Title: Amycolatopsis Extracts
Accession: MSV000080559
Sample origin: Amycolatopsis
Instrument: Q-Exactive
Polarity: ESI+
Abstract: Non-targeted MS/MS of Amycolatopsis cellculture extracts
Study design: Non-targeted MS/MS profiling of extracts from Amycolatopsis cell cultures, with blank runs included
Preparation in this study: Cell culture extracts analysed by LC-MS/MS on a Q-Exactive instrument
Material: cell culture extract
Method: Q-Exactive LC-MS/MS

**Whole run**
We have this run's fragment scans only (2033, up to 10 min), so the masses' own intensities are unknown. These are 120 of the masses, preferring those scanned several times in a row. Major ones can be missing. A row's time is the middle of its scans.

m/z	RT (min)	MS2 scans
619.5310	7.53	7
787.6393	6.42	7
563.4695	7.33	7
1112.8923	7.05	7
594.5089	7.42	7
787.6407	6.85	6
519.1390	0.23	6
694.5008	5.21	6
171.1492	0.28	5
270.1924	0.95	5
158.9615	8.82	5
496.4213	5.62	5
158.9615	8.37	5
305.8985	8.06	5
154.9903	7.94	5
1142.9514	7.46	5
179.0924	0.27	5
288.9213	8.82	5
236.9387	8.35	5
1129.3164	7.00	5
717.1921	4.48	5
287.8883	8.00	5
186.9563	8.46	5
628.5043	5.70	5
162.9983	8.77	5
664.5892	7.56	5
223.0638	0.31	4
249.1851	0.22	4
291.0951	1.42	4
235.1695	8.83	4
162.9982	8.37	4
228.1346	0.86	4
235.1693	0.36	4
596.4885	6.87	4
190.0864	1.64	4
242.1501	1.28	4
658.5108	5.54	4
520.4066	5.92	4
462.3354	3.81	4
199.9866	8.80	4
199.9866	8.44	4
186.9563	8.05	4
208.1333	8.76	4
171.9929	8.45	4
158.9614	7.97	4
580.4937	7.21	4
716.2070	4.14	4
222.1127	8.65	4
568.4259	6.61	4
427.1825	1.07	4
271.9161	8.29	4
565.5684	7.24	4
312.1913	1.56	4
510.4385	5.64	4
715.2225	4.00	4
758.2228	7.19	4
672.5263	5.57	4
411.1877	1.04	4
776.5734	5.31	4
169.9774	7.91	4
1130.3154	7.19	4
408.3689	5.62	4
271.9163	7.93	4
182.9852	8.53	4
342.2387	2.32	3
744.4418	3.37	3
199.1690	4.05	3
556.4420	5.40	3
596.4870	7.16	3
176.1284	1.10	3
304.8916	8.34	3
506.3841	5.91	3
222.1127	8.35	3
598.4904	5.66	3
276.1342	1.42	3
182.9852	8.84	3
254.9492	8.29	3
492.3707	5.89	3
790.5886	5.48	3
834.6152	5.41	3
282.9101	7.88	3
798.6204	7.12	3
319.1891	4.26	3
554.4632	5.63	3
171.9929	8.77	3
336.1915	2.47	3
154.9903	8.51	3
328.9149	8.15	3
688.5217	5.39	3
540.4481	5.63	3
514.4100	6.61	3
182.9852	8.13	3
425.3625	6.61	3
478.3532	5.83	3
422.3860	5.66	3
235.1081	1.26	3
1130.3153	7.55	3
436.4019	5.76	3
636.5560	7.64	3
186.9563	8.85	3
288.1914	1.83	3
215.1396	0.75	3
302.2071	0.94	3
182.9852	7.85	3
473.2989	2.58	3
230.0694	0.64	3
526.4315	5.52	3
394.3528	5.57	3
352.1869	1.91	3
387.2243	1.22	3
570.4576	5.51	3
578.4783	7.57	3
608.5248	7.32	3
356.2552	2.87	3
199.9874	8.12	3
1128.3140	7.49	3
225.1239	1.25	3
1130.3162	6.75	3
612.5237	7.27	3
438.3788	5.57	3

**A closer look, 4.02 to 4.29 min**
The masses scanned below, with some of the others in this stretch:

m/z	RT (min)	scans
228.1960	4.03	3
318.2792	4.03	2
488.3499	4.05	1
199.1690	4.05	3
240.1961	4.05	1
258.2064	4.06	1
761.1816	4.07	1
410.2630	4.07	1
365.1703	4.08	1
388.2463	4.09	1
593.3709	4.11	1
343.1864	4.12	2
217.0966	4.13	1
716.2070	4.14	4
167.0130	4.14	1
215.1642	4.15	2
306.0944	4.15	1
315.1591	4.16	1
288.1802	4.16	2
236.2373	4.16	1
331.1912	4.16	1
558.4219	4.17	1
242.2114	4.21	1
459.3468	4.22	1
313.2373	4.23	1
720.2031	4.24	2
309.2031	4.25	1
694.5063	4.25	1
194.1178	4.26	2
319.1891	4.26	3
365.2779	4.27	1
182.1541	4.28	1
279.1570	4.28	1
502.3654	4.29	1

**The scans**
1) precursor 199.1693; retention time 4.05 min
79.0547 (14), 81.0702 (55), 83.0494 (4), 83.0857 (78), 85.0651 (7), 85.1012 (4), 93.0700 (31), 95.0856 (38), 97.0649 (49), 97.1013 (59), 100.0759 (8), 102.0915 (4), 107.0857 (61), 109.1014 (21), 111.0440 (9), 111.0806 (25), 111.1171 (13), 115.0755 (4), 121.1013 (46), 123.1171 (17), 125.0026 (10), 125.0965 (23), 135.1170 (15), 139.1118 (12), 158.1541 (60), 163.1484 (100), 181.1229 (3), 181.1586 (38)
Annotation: The ion is C12H23O2+.
Fragment ions:
- 181.1586 = C12H21O+ (H2O lost)
- 163.1484 = C12H19+ (2 H2O lost)
- 139.1118 = C9H15O+ (C3H8O lost)
- 135.1170 = C10H15+
- 125.0965 = C8H13O+ (C4H10O lost)
- 123.1171 = C9H15+ (C3H8O2 lost)
- 121.1013 = C9H13+
- 111.1171 = C8H15+ (C4H8O2 lost)
- 111.0806 = C7H11O+ (C5H12O lost)
- 109.1014 = C8H13+ (C4H10O2 lost)
- 107.0857 = C8H11+
- 97.1013 = C7H13+ (C5H10O2 lost)
- 97.0649 = C6H9O+ (C6H14O lost)
- 95.0856 = C7H11+ (C5H12O2 lost)
- 93.0700 = C7H9+
- 85.1012 = C6H13+ (C6H10O2 lost)
- 85.0651 = C5H9O+ (C7H14O lost)
- 83.0857 = C6H11+ (C6H12O2 lost)
- 83.0494 = C5H7O+ (C7H16O lost)
- 81.0702 = C6H9+ (C6H14O2 lost)
- 79.0547 = C6H7+

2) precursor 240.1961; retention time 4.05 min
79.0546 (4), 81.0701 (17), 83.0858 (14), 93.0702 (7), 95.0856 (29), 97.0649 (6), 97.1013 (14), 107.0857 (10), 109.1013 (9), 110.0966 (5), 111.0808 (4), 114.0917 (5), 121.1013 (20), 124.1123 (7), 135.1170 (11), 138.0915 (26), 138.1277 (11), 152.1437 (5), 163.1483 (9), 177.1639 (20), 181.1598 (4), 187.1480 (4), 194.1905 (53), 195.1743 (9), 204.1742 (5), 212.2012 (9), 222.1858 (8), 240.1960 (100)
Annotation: The ion is C14H26NO2+.
Fragment ions:
- 240.1960 = C14H26NO2+ (precursor)
- 222.1858 = C14H24NO+ (H2O lost)
- 212.2012 = C13H26NO+ (CO lost)
- 204.1742 = C14H22N+ (2 H2O lost)
- 195.1743 = C13H23O+ (CH3NO lost)
- 194.1905 = C13H24N+ (CH2O2 lost)
- 187.1480 = C14H19+ (2 H2O + NH3 lost)
- 181.1598 = C12H21O+ (C2H5NO lost)
- 177.1639 = C13H21+ (CH5NO2 lost)
- 163.1483 = C12H19+ (C2H7NO2 lost)
- 152.1437 = C10H18N+ (C4H8O2 lost)
- 138.1277 = C9H16N+ (C5H10O2 lost)
- 138.0915 = C8H12NO+ (C6H14O lost)
- 135.1170 = C10H15+ (C4H11NO2 lost)
- 124.1123 = C8H14N+ (C6H12O2 lost)
- 121.1013 = C9H13+ (C5H13NO2 lost)
- 114.0917 = C6H12NO+ (C8H14O lost)
- 111.0808 = C7H11O+ (C7H15NO lost)
- 110.0966 = C7H12N+ (C7H14O2 lost)
- 109.1013 = C8H13+ (C6H13NO2 lost)
- 107.0857 = C8H11+ (C6H15NO2 lost)
- 97.1013 = C7H13+ (C7H13NO2 lost)
- 97.0649 = C6H9O+ (C8H17NO lost)
- 95.0856 = C7H11+ (C7H15NO2 lost)
- 93.0702 = C7H9+ (C7H17NO2 lost)
- 83.0858 = C6H11+ (C8H15NO2 lost)
- 81.0701 = C6H9+ (C8H17NO2 lost)
- 79.0546 = C6H7+ (C8H19NO2 lost)

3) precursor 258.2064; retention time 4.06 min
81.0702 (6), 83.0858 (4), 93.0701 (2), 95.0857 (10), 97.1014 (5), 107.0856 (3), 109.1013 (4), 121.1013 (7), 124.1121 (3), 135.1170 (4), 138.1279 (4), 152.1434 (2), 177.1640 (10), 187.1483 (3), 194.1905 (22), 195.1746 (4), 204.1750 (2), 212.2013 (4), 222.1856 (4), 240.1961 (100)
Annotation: C14H28NO3+; most likely C14H27NO3 as [M+H]+. No structure assigned. Likely class: Fatty Acyls.
Fragment ions:
- 240.1961 = C14H26NO2+ (H2O lost)
- 222.1856 = C14H24NO+ (2 H2O lost)
- 212.2013 = C13H26NO+ (CH2O2 lost)
- 195.1746 = C13H23O+ (CH5NO2 lost)
- 194.1905 = C13H24N+ (CH2O2 + H2O lost)
- 177.1640 = C13H21+
- 138.1279 = C9H16N+ (C5H12O3 lost)
- 135.1170 = C10H15+
- 121.1013 = C9H13+
- 109.1013 = C8H13+ (C6H15NO3 lost)
- 97.1014 = C7H13+ (C7H15NO3 lost)
- 95.0857 = C7H11+ (C7H17NO3 lost)
- 83.0858 = C6H11+ (C8H17NO3 lost)
- 81.0702 = C6H9+ (C8H19NO3 lost)
Ranked candidates for C14H27NO3 [M+H]+:
- 12% 14-amino-14-oxotetradecanoic acid, NC(=O)CCCCCCCCCCCCC(=O)O (in silico)
- 6% 14-amino-7-oxotetradecanoic acid, NCCCCCCCC(=O)CCCCCC(=O)O
- 82% other

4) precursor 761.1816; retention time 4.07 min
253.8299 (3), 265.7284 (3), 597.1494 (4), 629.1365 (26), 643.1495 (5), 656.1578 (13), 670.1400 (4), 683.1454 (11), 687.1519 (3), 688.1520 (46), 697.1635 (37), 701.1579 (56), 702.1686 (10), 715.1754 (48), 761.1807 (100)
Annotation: Neutral losses: CH2O2 to 715.1754, C2H4O2 to 701.1579, CH2O2 + H2O to 697.1635. Formula: undetermined. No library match.

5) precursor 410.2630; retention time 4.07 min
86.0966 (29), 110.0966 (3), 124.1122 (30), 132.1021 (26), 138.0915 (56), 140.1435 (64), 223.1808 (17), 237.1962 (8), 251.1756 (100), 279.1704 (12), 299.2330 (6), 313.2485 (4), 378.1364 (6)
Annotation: Ion formula probably C21H36N3O5+.
Fragment ions:
- 299.2330 = C16H31N2O3+ (C5H5NO2 lost)
- 279.1704 = C15H23N2O3+ (C6H13NO2 lost)
- 251.1756 = C14H23N2O2+ (C7H13NO3 lost)
- 237.1962 = C14H25N2O+ (C7H11NO4 lost)
- 223.1808 = C13H23N2O+ (C8H13NO4 lost)
- 140.1435 = C9H18N+
- 138.0915 = C8H12NO+
- 132.1021 = C6H14NO2+
- 124.1122 = C8H14N+
- 86.0966 = C5H12N+

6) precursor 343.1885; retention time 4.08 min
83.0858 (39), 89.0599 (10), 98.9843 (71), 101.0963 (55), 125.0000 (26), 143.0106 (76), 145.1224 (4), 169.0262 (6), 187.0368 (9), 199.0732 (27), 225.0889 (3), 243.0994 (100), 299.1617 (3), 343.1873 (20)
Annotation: C14H32O7P+; most likely C14H31O7P as [M+H]+. No structure assigned.
Fragment ions:
- 343.1873 = C14H32O7P+ (precursor)
- 243.0994 = C8H20O6P+ (C6H12O lost)
- 199.0732 = C6H16O5P+ (C8H16O2 lost)
- 187.0368 = C4H12O6P+ (C10H20O lost)
- 169.0262 = C4H10O5P+ (C10H22O2 lost)
- 145.1224 = C8H17O2+ (C6H15O5P lost)
- 143.0106 = C2H8O5P+
- 125.0000 = C2H6O4P+
- 101.0963 = C6H13O+
- 98.9843 = H4O4P+
- 89.0599 = C4H9O2+
- 83.0858 = C6H11+
Ranked candidates for C14H31O7P [M+H]+:
- 59% bis(2-butoxyethyl) 2-hydroxyethyl phosphate, CCCCOCCOP(=O)(OCCO)OCCOCCCC
- 5% CCCCOCCOCCOP(=O)(O)OCCOCCCC (in silico)
- 36% other

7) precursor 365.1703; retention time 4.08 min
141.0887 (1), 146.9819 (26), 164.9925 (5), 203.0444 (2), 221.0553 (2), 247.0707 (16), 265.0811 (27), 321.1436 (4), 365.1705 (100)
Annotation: Likely bis(2-butoxyethyl) 2-hydroxyethyl phosphate, CCCCOCCOP(=O)(OCCO)OCCOCCCC (C14H31O7P, [M+Na]+).
Fragment ions:
- 365.1705 = C14H31NaO7P+ (precursor)
- 321.1436 = C12H27NaO6P+ (C2H4O lost)
- 265.0811 = C8H19NaO6P+ (C6H12O lost)
- 247.0707 = C8H17NaO5P+ (C6H14O2 lost)
- 221.0553 = C6H15NaO5P+ (C8H16O2 lost)
- 203.0444 = C6H13NaO4P+ (C8H18O3 lost)
- 164.9925 = C2H7NaO5P+
- 146.9819 = C2H5NaO4P+
- 141.0887 = C6H14NaO2+
Ranked candidates for C14H31O7P [M+Na]+:
- 74% bis(2-butoxyethyl) 2-hydroxyethyl phosphate, CCCCOCCOP(=O)(OCCO)OCCOCCCC
- 26% other

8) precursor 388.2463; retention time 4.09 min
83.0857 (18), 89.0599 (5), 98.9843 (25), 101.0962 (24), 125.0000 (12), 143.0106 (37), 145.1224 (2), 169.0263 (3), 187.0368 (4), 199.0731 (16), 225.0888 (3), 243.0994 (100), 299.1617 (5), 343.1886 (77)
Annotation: C16H39NO7P+; most likely C16H35O7P as [M+NH4]+. No structure assigned.
Fragment ions:
- 343.1886 = C14H32O7P+ (C2H7N lost)
- 299.1617 = C12H28O6P+ (C4H11NO lost)
- 243.0994 = C8H20O6P+ (C8H19NO lost)
- 199.0731 = C6H16O5P+ (C10H23NO2 lost)
- 187.0368 = C4H12O6P+
- 143.0106 = C2H8O5P+
- 125.0000 = C2H6O4P+
- 101.0962 = C6H13O+
- 98.9843 = H4O4P+
- 89.0599 = C4H9O2+
- 83.0857 = C6H11+
Ranked candidates for C16H35O7P [M+NH4]+:
- 10% CCCCOCCOP(=O)(OCCOCC)OCCOCCCC (in silico)
- 90% other

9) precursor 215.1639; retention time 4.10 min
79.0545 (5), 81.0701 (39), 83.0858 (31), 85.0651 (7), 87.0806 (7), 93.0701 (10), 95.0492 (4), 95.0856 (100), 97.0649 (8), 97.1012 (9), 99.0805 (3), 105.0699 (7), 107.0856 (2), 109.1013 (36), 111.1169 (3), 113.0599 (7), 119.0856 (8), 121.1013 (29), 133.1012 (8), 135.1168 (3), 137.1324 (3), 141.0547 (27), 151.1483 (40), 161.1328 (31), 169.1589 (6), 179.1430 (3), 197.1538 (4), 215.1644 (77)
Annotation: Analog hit: 3-Hydroxydecanoic acid | CCCCCCCC(O)CC(=O)O | [M+H]+ | delta +26.0157 | +C2H2. Likely C12H22O3, observed as [M+H]+. The formula is firmer than the structure.
Fragment ions:
- 215.1644 = C12H23O3+ (precursor)
- 179.1430 = C12H19O+ (2 H2O lost)
- 161.1328 = C12H17+ (3 H2O lost)
- 137.1324 = C10H17+ (C2H6O3 lost)
- 135.1168 = C10H15+
- 133.1012 = C10H13+
- 121.1013 = C9H13+
- 119.0856 = C9H11+
- 111.1169 = C8H15+ (C4H8O3 lost)
- 109.1013 = C8H13+ (C4H10O3 lost)
- 107.0856 = C8H11+
- 105.0699 = C8H9+
- 99.0805 = C6H11O+ (C6H12O2 lost)
- 97.1012 = C7H13+ (C5H10O3 lost)
- 97.0649 = C6H9O+ (C6H14O2 lost)
- 95.0856 = C7H11+ (C5H12O3 lost)
- 95.0492 = C6H7O+
- 93.0701 = C7H9+
- 87.0806 = C5H11O+ (C7H12O2 lost)
- 85.0651 = C5H9O+ (C7H14O2 lost)
- 83.0858 = C6H11+ (C6H12O3 lost)
- 81.0701 = C6H9+ (C6H14O3 lost)
- 79.0545 = C6H7+

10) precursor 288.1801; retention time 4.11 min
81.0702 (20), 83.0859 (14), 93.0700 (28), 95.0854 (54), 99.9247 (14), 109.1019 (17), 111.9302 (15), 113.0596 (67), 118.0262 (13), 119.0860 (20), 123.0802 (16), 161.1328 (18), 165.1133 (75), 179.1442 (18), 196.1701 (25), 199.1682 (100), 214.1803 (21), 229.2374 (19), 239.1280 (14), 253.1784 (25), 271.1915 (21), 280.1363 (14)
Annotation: Ion formula probably C14H26NO5+. A better scan would help confirm this.
Fragment ions:
- 239.1280 = C13H19O4+
- 214.1803 = C12H24NO2+ (C2H2O3 lost)
- 196.1701 = C12H22NO+ (C2H4O4 lost)
- 179.1442 = C12H19O+ (C2H7NO4 lost)
- 165.1133 = C7H17O4+ (C7H9NO lost)
- 161.1328 = C12H17+
- 123.0802 = C8H11O+ (C6H15NO4 lost)
- 119.0860 = C9H11+
- 113.0596 = C6H9O2+ (C8H17NO3 lost)
- 109.1019 = C8H13+ (C6H13NO5 lost)
- 95.0854 = C7H11+ (C7H15NO5 lost)
- 93.0700 = C7H9+ (C7H17NO5 lost)
- 83.0859 = C6H11+
- 81.0702 = C6H9+

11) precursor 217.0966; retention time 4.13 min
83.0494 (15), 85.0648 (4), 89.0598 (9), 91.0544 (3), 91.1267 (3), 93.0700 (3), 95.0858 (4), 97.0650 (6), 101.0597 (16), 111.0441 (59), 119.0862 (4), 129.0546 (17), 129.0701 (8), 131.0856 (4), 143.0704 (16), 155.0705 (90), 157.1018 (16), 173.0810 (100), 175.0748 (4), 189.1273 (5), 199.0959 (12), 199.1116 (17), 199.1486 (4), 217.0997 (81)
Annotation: Fragments with one fitting formula: 129.0701 C10H9+, 97.0650 C6H9O+, 89.0598 C4H9O2+, 83.0494 C5H7O+. Formula: undetermined. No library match.

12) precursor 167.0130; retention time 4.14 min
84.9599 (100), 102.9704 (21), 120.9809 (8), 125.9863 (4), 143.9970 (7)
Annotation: Reads as inorganic or metal-containing ion.

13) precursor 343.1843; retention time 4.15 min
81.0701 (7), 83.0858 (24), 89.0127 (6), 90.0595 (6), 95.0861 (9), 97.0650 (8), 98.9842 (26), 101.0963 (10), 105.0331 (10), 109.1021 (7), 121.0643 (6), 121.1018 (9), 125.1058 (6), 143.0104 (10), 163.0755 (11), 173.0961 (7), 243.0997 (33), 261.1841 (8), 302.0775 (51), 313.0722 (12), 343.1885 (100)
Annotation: Fragments with one fitting formula: 121.1018 C9H13+, 109.1021 C8H13+, 101.0963 C6H13O+, 97.0650 C6H9O+, 95.0861 C7H11+, 83.0858 C6H11+, 81.0701 C6H9+. Formula: undetermined. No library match.

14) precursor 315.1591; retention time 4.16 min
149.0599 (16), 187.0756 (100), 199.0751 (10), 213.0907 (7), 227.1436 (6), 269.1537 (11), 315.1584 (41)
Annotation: The ion is C19H23O4+.
Fragment ions:
- 315.1584 = C19H23O4+ (precursor)
- 269.1537 = C18H21O2+ (CH2O2 lost)
- 227.1436 = C16H19O+ (C3H4O3 lost)
- 213.0907 = C14H13O2+ (C5H10O2 lost)
- 199.0751 = C13H11O2+ (C6H12O2 lost)
- 187.0756 = C12H11O2+ (C7H12O2 lost)
- 149.0599 = C9H9O2+ (C10H14O2 lost)

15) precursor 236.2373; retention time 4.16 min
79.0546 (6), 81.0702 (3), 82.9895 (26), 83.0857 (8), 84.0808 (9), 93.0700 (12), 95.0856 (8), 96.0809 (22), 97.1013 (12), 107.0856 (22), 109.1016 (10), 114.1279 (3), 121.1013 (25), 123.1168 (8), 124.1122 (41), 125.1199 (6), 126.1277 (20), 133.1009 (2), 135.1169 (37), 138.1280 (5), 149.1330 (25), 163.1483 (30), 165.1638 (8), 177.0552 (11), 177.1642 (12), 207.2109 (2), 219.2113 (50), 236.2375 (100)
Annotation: The ion is C16H30N+.
Fragment ions:
- 236.2375 = C16H30N+ (precursor)
- 219.2113 = C16H27+ (NH3 lost)
- 207.2109 = C15H27+ (CH3N lost)
- 177.1642 = C13H21+ (C3H9N lost)
- 165.1638 = C12H21+ (C4H9N lost)
- 163.1483 = C12H19+ (C4H11N lost)
- 149.1330 = C11H17+ (C5H13N lost)
- 138.1280 = C9H16N+ (C7H14 lost)
- 135.1169 = C10H15+ (C6H15N lost)
- 126.1277 = C8H16N+ (C8H14 lost)
- 124.1122 = C8H14N+ (C8H16 lost)
- 123.1168 = C9H15+ (C7H15N lost)
- 121.1013 = C9H13+ (C7H17N lost)
- 114.1279 = C7H16N+ (C9H14 lost)
- 109.1016 = C8H13+ (C8H17N lost)
- 107.0856 = C8H11+ (C8H19N lost)
- 97.1013 = C7H13+ (C9H17N lost)
- 96.0809 = C6H10N+ (C10H20 lost)
- 95.0856 = C7H11+ (C9H19N lost)
- 93.0700 = C7H9+ (C9H21N lost)
- 84.0808 = C5H10N+ (C11H20 lost)
- 83.0857 = C6H11+ (C10H19N lost)
- 81.0702 = C6H9+ (C10H21N lost)
- 79.0546 = C6H7+ (C10H23N lost)

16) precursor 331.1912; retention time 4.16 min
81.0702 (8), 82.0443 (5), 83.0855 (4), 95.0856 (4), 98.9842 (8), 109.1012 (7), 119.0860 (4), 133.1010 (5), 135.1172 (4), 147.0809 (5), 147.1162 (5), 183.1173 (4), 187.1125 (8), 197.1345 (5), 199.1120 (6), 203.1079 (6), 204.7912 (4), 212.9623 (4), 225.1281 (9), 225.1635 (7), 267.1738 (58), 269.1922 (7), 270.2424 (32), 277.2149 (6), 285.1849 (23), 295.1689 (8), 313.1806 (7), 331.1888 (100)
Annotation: The ion is C20H27O4+.
Fragment ions:
- 331.1888 = C20H27O4+ (precursor)
- 313.1806 = C20H25O3+ (H2O lost)
- 295.1689 = C20H23O2+ (2 H2O lost)
- 285.1849 = C19H25O2+ (CH2O2 lost)
- 267.1738 = C19H23O+ (CH2O2 + H2O lost)
- 225.1635 = C17H21+ (C3H6O4 lost)
- 225.1281 = C16H17O+ (C4H10O3 lost)
- 203.1079 = C13H15O2+ (C7H12O2 lost)
- 199.1120 = C14H15O+ (C6H12O3 lost)
- 187.1125 = C13H15O+ (C7H12O3 lost)
- 183.1173 = C14H15+ (C6H12O4 lost)
- 147.1162 = C11H15+ (C9H12O4 lost)
- 147.0809 = C10H11O+ (C10H16O3 lost)
- 135.1172 = C10H15+ (C10H12O4 lost)
- 133.1010 = C10H13+ (C10H14O4 lost)
- 119.0860 = C9H11+
- 109.1012 = C8H13+
- 95.0856 = C7H11+
- 83.0855 = C6H11+
- 81.0702 = C6H9+

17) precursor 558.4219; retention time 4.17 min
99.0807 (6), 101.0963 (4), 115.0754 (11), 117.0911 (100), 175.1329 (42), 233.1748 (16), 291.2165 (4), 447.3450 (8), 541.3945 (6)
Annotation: [M+NH4]+ of C27H56O10; best candidate, uncertain: PPG (9), CC(O)COC(C)COC(C)COC(C)COC(C)COC(C)COC(C)COC(C)COC(C)CO. Likely class: Organooxygen compounds.
Fragment ions:
- 541.3945 = C27H57O10+ (NH3 lost)
- 233.1748 = C12H25O4+
- 175.1329 = C9H19O3+
- 117.0911 = C6H13O2+
- 115.0754 = C6H11O2+
- 99.0807 = C6H11O+
Ranked candidates for C27H56O10 [M+NH4]+:
- 67% PPG (9), CC(O)COC(C)COC(C)COC(C)COC(C)COC(C)COC(C)COC(C)COC(C)CO
- 33% other

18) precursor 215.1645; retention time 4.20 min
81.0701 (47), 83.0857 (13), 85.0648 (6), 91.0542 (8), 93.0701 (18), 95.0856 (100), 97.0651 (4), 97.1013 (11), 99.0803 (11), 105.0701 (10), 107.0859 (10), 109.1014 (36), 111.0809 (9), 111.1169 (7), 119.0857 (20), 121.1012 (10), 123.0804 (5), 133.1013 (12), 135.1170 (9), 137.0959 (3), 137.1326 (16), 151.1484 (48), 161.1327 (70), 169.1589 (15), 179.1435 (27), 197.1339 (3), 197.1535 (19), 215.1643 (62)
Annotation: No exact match. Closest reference: 3-Hydroxydecanoic acid, CCCCCCCC(O)CC(=O)O ([M+H]+ 189.1485), shifted by +26.0157 (+C2H2). That gives C12H22O3 ([M+H]+). Likely change: C2H2 more (two carbons and a double bond). Treat the relationship as a lead only.
Fragment ions:
- 215.1643 = C12H23O3+ (precursor)
- 179.1435 = C12H19O+ (2 H2O lost)
- 161.1327 = C12H17+ (3 H2O lost)
- 137.1326 = C10H17+ (C2H6O3 lost)
- 137.0959 = C9H13O+
- 135.1170 = C10H15+
- 133.1013 = C10H13+
- 121.1012 = C9H13+
- 119.0857 = C9H11+
- 111.1169 = C8H15+ (C4H8O3 lost)
- 111.0809 = C7H11O+ (C5H12O2 lost)
- 109.1014 = C8H13+ (C4H10O3 lost)
- 107.0859 = C8H11+
- 105.0701 = C8H9+
- 99.0803 = C6H11O+ (C6H12O2 lost)
- 97.1013 = C7H13+ (C5H10O3 lost)
- 97.0651 = C6H9O+ (C6H14O2 lost)
- 95.0856 = C7H11+ (C5H12O3 lost)
- 93.0701 = C7H9+
- 91.0542 = C7H7+
- 85.0648 = C5H9O+ (C7H14O2 lost)
- 83.0857 = C6H11+ (C6H12O3 lost)
- 81.0701 = C6H9+ (C6H14O3 lost)

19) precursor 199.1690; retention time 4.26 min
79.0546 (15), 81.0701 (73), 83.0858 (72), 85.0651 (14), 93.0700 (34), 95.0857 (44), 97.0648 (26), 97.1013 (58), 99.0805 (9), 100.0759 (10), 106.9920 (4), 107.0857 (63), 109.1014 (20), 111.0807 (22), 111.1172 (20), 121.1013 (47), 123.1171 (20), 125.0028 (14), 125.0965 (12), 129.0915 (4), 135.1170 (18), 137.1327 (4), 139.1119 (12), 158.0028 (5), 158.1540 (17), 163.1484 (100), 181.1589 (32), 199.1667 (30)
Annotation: C12H23O2+; most likely C12H22O2 as [M+H]+. No structure assigned.
Fragment ions:
- 181.1589 = C12H21O+ (H2O lost)
- 163.1484 = C12H19+ (2 H2O lost)
- 139.1119 = C9H15O+ (C3H8O lost)
- 135.1170 = C10H15+
- 125.0965 = C8H13O+ (C4H10O lost)
- 123.1171 = C9H15+ (C3H8O2 lost)
- 121.1013 = C9H13+
- 111.1172 = C8H15+ (C4H8O2 lost)
- 111.0807 = C7H11O+ (C5H12O lost)
- 109.1014 = C8H13+ (C4H10O2 lost)
- 107.0857 = C8H11+
- 99.0805 = C6H11O+ (C6H12O lost)
- 97.1013 = C7H13+ (C5H10O2 lost)
- 97.0648 = C6H9O+ (C6H14O lost)
- 95.0857 = C7H11+ (C5H12O2 lost)
- 93.0700 = C7H9+
- 85.0651 = C5H9O+ (C7H14O lost)
- 83.0858 = C6H11+ (C6H12O2 lost)
- 81.0701 = C6H9+ (C6H14O2 lost)
- 79.0546 = C6H7+

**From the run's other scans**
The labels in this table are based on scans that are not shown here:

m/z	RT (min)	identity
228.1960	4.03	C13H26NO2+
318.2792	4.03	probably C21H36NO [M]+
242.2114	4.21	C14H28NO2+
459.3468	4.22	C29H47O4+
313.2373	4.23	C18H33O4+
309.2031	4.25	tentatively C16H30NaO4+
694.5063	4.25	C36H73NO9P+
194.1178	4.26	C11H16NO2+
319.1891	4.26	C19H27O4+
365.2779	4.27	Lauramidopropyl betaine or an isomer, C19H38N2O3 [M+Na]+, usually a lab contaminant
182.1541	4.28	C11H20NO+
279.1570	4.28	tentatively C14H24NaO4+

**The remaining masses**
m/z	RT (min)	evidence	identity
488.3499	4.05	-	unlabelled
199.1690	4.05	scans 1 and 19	probably C12H22O2 [M+H]+
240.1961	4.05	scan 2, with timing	probably [M+H-H2O]+ of the molecule that gives 258.2064 (C14H27NO3)
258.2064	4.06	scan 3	probably C14H27NO3 [M+H]+
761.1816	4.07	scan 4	unlabelled
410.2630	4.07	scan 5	tentatively C21H36N3O5+
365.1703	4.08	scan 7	likely bis(2-butoxyethyl) 2-hydroxyethyl phosphate, C14H31O7P [M+Na]+, usually a lab contaminant
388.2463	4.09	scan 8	probably C16H35O7P [M+NH4]+
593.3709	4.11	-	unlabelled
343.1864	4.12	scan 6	probably C14H31O7P [M+H]+
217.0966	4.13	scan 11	unlabelled
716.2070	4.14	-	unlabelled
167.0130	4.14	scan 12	probably an inorganic or metal-containing ion
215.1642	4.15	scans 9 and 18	probably C12H22O3 [M+H]+
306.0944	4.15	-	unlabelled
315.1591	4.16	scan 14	C19H23O4+
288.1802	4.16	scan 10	tentatively C14H26NO5+
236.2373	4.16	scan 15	C16H30N+
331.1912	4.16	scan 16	C20H27O4+
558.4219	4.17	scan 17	tentatively PPG (9), C27H56O10 [M+NH4]+, usually a lab contaminant
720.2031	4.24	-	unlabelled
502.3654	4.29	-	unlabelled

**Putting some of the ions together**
- At 4.06 min, 2 masses probably come from one molecule, C14H27NO3: 258.2064 [M+H]+ and 240.1961 [M+H-H2O]+.